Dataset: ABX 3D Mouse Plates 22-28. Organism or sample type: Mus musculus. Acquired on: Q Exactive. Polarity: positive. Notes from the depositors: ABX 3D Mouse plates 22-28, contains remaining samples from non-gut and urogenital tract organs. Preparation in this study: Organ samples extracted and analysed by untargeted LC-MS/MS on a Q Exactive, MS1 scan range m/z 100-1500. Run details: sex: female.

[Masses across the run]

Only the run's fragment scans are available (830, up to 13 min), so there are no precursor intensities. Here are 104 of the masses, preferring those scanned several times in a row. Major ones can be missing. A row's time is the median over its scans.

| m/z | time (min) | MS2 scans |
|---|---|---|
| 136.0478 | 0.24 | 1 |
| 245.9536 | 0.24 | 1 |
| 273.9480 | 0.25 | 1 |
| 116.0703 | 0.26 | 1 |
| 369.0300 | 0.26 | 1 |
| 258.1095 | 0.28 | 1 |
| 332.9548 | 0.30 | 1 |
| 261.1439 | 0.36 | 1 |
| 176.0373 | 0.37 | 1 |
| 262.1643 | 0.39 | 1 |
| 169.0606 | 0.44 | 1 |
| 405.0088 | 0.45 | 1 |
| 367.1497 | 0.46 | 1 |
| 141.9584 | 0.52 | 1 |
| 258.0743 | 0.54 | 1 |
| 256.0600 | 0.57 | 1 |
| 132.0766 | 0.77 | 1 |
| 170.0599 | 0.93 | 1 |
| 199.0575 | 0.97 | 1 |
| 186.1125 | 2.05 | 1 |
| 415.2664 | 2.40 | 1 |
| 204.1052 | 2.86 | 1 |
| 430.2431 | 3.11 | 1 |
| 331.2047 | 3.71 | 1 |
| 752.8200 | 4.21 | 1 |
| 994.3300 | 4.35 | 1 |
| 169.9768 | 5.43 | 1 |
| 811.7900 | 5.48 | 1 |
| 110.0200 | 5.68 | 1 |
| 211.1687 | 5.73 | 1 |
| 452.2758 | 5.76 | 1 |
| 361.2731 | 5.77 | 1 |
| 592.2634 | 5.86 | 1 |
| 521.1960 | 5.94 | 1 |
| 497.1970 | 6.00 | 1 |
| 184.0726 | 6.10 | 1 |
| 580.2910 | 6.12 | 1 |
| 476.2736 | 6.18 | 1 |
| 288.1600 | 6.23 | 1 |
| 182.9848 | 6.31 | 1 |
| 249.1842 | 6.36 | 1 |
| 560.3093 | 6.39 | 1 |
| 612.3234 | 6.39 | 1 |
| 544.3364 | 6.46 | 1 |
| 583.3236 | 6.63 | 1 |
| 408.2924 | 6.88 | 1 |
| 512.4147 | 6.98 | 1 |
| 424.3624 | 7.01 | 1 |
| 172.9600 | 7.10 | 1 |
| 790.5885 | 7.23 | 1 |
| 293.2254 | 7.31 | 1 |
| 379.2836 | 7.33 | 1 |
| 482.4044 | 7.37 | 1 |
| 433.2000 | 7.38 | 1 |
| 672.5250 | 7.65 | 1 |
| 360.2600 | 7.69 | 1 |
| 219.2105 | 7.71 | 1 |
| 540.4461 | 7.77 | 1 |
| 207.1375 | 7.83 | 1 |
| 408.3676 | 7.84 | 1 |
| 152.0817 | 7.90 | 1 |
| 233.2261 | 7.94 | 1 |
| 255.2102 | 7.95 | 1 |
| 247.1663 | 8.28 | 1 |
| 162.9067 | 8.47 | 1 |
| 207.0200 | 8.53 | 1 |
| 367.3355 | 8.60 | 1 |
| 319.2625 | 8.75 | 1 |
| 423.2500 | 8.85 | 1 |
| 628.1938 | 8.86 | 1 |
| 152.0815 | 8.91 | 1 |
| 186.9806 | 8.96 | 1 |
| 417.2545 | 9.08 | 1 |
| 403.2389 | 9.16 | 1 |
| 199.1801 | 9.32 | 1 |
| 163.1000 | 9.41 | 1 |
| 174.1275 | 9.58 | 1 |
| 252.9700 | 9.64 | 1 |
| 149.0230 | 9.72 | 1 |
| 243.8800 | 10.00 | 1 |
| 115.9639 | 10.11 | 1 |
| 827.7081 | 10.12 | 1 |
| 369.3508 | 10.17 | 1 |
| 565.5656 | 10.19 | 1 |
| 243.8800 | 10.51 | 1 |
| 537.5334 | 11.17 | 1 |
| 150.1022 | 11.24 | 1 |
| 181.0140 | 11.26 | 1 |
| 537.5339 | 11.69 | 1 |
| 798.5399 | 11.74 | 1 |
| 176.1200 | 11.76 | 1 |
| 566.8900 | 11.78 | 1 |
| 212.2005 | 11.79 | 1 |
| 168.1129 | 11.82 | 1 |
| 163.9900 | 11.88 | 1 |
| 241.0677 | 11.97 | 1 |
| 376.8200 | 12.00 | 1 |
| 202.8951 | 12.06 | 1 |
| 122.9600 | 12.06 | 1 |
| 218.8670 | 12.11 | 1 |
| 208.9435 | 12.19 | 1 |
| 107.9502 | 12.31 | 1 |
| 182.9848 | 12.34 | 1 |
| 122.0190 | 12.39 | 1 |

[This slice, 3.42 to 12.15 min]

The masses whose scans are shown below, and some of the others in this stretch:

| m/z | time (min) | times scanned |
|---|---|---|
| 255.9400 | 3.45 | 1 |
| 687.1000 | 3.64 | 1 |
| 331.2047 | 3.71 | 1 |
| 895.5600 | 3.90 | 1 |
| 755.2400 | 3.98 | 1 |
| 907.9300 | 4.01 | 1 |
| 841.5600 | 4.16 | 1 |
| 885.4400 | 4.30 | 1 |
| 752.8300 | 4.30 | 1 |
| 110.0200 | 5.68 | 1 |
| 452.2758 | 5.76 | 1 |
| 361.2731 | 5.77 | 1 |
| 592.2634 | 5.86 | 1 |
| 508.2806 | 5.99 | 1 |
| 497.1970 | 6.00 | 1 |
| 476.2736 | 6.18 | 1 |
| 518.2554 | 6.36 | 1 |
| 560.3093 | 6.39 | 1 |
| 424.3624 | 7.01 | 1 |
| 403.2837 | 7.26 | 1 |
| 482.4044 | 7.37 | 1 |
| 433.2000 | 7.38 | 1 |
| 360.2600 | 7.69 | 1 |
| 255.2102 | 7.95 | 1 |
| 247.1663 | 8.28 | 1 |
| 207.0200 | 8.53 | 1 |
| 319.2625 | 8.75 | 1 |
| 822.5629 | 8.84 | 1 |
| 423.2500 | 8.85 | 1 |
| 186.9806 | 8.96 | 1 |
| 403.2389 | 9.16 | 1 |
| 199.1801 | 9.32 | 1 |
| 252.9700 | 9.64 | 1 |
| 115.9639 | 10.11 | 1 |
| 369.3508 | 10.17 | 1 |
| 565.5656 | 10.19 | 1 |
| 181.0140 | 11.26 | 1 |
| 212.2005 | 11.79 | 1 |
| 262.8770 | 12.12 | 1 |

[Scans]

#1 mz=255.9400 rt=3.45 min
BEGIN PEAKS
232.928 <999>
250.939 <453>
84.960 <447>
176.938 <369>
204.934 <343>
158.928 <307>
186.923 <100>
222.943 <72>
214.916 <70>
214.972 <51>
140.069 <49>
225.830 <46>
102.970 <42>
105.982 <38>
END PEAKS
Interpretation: Reads as inorganic or metal-containing ion.

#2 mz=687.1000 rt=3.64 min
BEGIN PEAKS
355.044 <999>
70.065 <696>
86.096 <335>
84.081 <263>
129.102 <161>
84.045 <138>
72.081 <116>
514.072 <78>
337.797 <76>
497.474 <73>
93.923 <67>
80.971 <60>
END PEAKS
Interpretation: Small ions: 129.102 C6H13N2O+, 86.096 C5H12N+, 84.081 C5H10N+, 84.045 C4H6NO+, 72.081 C4H10N+, 70.065 C4H8N+. Possible markers: 86.096 (leucine or isoleucine immonium), 84.081 (lysine or pipecolate immonium), 70.065 (proline immonium). Formula: undetermined. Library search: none.

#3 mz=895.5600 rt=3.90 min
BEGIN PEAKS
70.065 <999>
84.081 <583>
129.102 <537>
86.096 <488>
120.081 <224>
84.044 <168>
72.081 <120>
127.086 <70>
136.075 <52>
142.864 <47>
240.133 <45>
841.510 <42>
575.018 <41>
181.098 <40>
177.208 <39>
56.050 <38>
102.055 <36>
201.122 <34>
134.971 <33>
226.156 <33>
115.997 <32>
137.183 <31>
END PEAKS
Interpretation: Small ions: 136.075 C8H10NO+, 129.102 C6H13N2O+, 127.086 C6H11N2O+, 120.081 C8H10N+, 86.096 C5H12N+, 84.081 C5H10N+, 84.044 C4H6NO+, 72.081 C4H10N+, 70.065 C4H8N+. Possible markers: 120.081 (phenylalanine immonium), 86.096 (leucine or isoleucine immonium), 84.081 (lysine or pipecolate immonium). Formula: undetermined. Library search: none.

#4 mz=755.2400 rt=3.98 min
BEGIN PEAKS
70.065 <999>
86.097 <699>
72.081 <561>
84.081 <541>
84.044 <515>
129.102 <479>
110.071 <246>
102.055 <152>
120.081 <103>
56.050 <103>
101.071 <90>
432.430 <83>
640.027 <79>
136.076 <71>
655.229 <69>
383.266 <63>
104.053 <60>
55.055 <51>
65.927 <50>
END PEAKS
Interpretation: Small ions: 136.076 C8H10NO+, 129.102 C6H13N2O+, 120.081 C8H10N+, 110.071 C5H8N3+, 102.055 C4H8NO2+, 101.071 C4H9N2O+, 86.097 C5H12N+, 84.081 C5H10N+, 84.044 C4H6NO+, 72.081 C4H10N+, 70.065 C4H8N+, 56.050 C3H6N+. Possible markers: 110.071 (histidine immonium), 86.097 (leucine or isoleucine immonium), 84.081 (lysine or pipecolate immonium). Formula: undetermined. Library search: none.

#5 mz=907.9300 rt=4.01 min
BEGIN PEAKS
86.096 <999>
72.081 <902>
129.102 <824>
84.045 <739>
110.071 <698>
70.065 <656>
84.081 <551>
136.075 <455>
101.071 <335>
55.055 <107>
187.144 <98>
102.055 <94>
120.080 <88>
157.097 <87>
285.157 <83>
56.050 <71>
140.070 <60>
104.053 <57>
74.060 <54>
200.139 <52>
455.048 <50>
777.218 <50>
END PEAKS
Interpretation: Small ions: 157.097 C7H13N2O2+, 140.070 C7H10NO2+, 136.075 C8H10NO+, 129.102 C6H13N2O+, 120.080 C8H10N+, 110.071 C5H8N3+, 102.055 C4H8NO2+, 101.071 C4H9N2O+, 86.096 C5H12N+, 84.081 C5H10N+, 84.045 C4H6NO+, 74.060 C3H8NO+, 72.081 C4H10N+, 70.065 C4H8N+, 55.055 C4H7+. Possible markers: 136.075 (tyrosine immonium), 110.071 (histidine immonium), 86.096 (leucine or isoleucine immonium). Formula: undetermined. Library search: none.

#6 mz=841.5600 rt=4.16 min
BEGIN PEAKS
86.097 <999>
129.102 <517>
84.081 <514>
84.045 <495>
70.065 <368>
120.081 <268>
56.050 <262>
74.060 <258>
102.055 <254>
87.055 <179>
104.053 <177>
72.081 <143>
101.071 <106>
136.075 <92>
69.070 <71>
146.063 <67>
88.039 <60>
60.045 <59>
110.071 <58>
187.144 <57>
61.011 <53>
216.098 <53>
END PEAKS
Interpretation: Small ions: 136.075 C8H10NO+, 129.102 C6H13N2O+, 120.081 C8H10N+, 110.071 C5H8N3+, 102.055 C4H8NO2+, 101.071 C4H9N2O+, 88.039 C3H6NO2+, 87.055 C3H7N2O+, 86.097 C5H12N+, 84.081 C5H10N+, 84.045 C4H6NO+, 74.060 C3H8NO+, 72.081 C4H10N+, 70.065 C4H8N+, 69.070 C5H9+, 60.045 C2H6NO+, 56.050 C3H6N+. Possible markers: 120.081 (phenylalanine immonium), 86.097 (leucine or isoleucine immonium), 84.081 (lysine or pipecolate immonium). Formula: undetermined. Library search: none.

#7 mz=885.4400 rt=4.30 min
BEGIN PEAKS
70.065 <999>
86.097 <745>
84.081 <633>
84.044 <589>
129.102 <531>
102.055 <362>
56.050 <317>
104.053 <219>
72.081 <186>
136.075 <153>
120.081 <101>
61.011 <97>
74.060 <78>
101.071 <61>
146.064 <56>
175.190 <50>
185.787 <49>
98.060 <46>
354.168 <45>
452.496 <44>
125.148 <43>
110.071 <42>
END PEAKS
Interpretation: Small ions: 136.075 C8H10NO+, 129.102 C6H13N2O+, 120.081 C8H10N+, 102.055 C4H8NO2+, 101.071 C4H9N2O+, 86.097 C5H12N+, 84.081 C5H10N+, 84.044 C4H6NO+, 74.060 C3H8NO+, 72.081 C4H10N+, 70.065 C4H8N+, 56.050 C3H6N+. Possible markers: 136.075 (tyrosine immonium), 86.097 (leucine or isoleucine immonium), 84.081 (lysine or pipecolate immonium). Formula: undetermined. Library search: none.

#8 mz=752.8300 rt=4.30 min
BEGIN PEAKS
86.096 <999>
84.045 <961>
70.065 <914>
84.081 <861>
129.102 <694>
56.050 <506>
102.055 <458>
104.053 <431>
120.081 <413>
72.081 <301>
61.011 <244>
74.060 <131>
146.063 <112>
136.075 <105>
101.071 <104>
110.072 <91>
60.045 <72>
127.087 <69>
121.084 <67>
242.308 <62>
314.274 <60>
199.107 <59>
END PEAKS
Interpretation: Small ions: 136.075 C8H10NO+, 129.102 C6H13N2O+, 120.081 C8H10N+, 110.072 C5H8N3+, 102.055 C4H8NO2+, 101.071 C4H9N2O+, 86.096 C5H12N+, 84.081 C5H10N+, 84.045 C4H6NO+, 74.060 C3H8NO+, 72.081 C4H10N+, 70.065 C4H8N+, 60.045 C2H6NO+, 56.050 C3H6N+. Possible markers: 120.081 (phenylalanine immonium), 86.096 (leucine or isoleucine immonium), 84.081 (lysine or pipecolate immonium). Formula: undetermined. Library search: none.

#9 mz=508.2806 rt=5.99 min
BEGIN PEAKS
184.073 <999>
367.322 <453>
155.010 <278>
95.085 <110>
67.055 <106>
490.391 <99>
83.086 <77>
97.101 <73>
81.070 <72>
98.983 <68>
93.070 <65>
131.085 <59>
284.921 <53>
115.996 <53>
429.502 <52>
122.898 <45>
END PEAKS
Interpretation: Tentative composition C27H43NO6P+. This ion alone may not settle the call.
Annotated peaks: 367.322 = C26H41N+•; 184.073 = C5H15NO4P+; 155.010 = C3H8O5P+; 131.085 = C10H11+; 98.983 = H4O4P+; 97.101 = C7H13+; 95.085 = C7H11+; 93.070 = C7H9+; 83.086 = C6H11+; 81.070 = C6H9+; 67.055 = C5H7+

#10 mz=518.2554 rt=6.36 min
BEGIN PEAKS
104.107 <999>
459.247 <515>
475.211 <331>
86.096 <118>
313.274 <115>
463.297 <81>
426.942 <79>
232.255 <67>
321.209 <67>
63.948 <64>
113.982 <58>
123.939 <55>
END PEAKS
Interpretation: Small ions: 104.107 C5H14NO+, 86.096 C5H12N+. Possible markers: 104.107 (choline). Formula: undetermined. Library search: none.

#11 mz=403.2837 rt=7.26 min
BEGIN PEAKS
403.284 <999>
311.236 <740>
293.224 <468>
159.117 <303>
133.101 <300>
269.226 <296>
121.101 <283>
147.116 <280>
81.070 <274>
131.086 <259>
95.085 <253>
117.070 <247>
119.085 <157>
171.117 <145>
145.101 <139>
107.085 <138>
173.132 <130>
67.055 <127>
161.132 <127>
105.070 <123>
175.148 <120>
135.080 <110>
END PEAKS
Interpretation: Likely the lipid MG 22:6 (C25H38O4, [M+H]+).
Annotated peaks: 403.284 = C25H39O4+ (precursor); 311.236 = C22H31O+ (loss of C3H8O3); 269.226 = C20H29+; 175.148 = C13H19+; 173.132 = C13H17+; 171.117 = C13H15+; 161.132 = C12H17+; 159.117 = C12H15+; 147.116 = C11H15+; 145.101 = C11H13+; 135.080 = C9H11O+; 133.101 = C10H13+; 131.086 = C10H11+; 121.101 = C9H13+; 119.085 = C9H11+; 117.070 = C9H9+; 107.085 = C8H11+; 105.070 = C8H9+; 95.085 = C7H11+; 81.070 = C6H9+; 67.055 = C5H7+

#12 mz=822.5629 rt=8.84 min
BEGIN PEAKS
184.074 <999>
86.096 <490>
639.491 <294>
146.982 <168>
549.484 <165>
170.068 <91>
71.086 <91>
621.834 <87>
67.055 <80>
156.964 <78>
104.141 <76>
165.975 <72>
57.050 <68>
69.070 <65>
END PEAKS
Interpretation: A weak lead: PC 38:6;O, C46H80NO9P, [M+H]+. A better scan would help confirm this.
Annotated peaks: 639.491 = C41H68O3P+; 184.074 = C5H15NO4P+; 86.096 = C5H12N+; 71.086 = C5H11+; 69.070 = C5H9+; 67.055 = C5H7+

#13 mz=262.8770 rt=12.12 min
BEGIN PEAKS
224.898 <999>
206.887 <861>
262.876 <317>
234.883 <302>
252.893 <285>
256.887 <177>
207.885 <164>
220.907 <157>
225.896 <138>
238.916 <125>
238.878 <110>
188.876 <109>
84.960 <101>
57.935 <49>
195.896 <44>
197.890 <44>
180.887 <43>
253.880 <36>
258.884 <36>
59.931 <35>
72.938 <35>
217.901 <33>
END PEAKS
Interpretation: Reads as inorganic or metal-containing ion.

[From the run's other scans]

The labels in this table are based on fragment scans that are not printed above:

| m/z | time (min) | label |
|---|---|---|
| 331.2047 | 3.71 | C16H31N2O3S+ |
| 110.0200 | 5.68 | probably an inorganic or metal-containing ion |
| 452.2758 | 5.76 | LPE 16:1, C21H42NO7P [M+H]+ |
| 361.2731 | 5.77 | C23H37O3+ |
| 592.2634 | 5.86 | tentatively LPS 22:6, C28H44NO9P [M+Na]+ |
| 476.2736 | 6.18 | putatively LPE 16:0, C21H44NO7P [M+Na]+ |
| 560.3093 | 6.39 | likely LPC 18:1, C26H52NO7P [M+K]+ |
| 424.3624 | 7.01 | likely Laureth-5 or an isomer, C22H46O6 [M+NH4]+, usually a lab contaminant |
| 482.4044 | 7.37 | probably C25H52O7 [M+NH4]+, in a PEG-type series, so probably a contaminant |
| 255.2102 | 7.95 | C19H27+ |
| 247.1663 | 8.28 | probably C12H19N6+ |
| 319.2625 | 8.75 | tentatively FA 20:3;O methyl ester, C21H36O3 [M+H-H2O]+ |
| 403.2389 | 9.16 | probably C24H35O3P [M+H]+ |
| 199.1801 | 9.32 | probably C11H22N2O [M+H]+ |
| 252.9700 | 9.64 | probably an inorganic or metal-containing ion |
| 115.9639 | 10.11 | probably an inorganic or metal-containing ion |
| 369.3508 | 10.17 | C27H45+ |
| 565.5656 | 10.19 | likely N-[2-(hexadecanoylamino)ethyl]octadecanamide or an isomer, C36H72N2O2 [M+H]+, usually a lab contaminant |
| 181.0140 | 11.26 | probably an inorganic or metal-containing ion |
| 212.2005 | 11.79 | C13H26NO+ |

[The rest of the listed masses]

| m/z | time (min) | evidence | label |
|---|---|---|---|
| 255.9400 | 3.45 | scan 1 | probably an inorganic or metal-containing ion |
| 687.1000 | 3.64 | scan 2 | unlabelled |
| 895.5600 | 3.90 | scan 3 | unlabelled |
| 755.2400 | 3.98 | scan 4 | unlabelled |
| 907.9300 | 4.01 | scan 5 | unlabelled |
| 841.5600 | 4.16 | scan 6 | unlabelled |
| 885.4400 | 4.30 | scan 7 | unlabelled |
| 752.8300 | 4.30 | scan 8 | unlabelled |
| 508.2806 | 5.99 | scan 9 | tentatively C27H43NO6P+ |
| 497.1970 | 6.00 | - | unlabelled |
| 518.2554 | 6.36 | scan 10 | unlabelled |
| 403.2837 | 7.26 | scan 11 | likely MG 22:6, C25H38O4 [M+H]+ |
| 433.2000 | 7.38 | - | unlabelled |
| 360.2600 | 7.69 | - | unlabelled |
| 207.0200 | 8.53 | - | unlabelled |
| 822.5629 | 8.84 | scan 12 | tentatively PC 38:6;O, C46H80NO9P [M+H]+ |
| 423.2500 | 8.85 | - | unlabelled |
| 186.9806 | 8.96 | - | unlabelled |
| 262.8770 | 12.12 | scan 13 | probably an inorganic or metal-containing ion |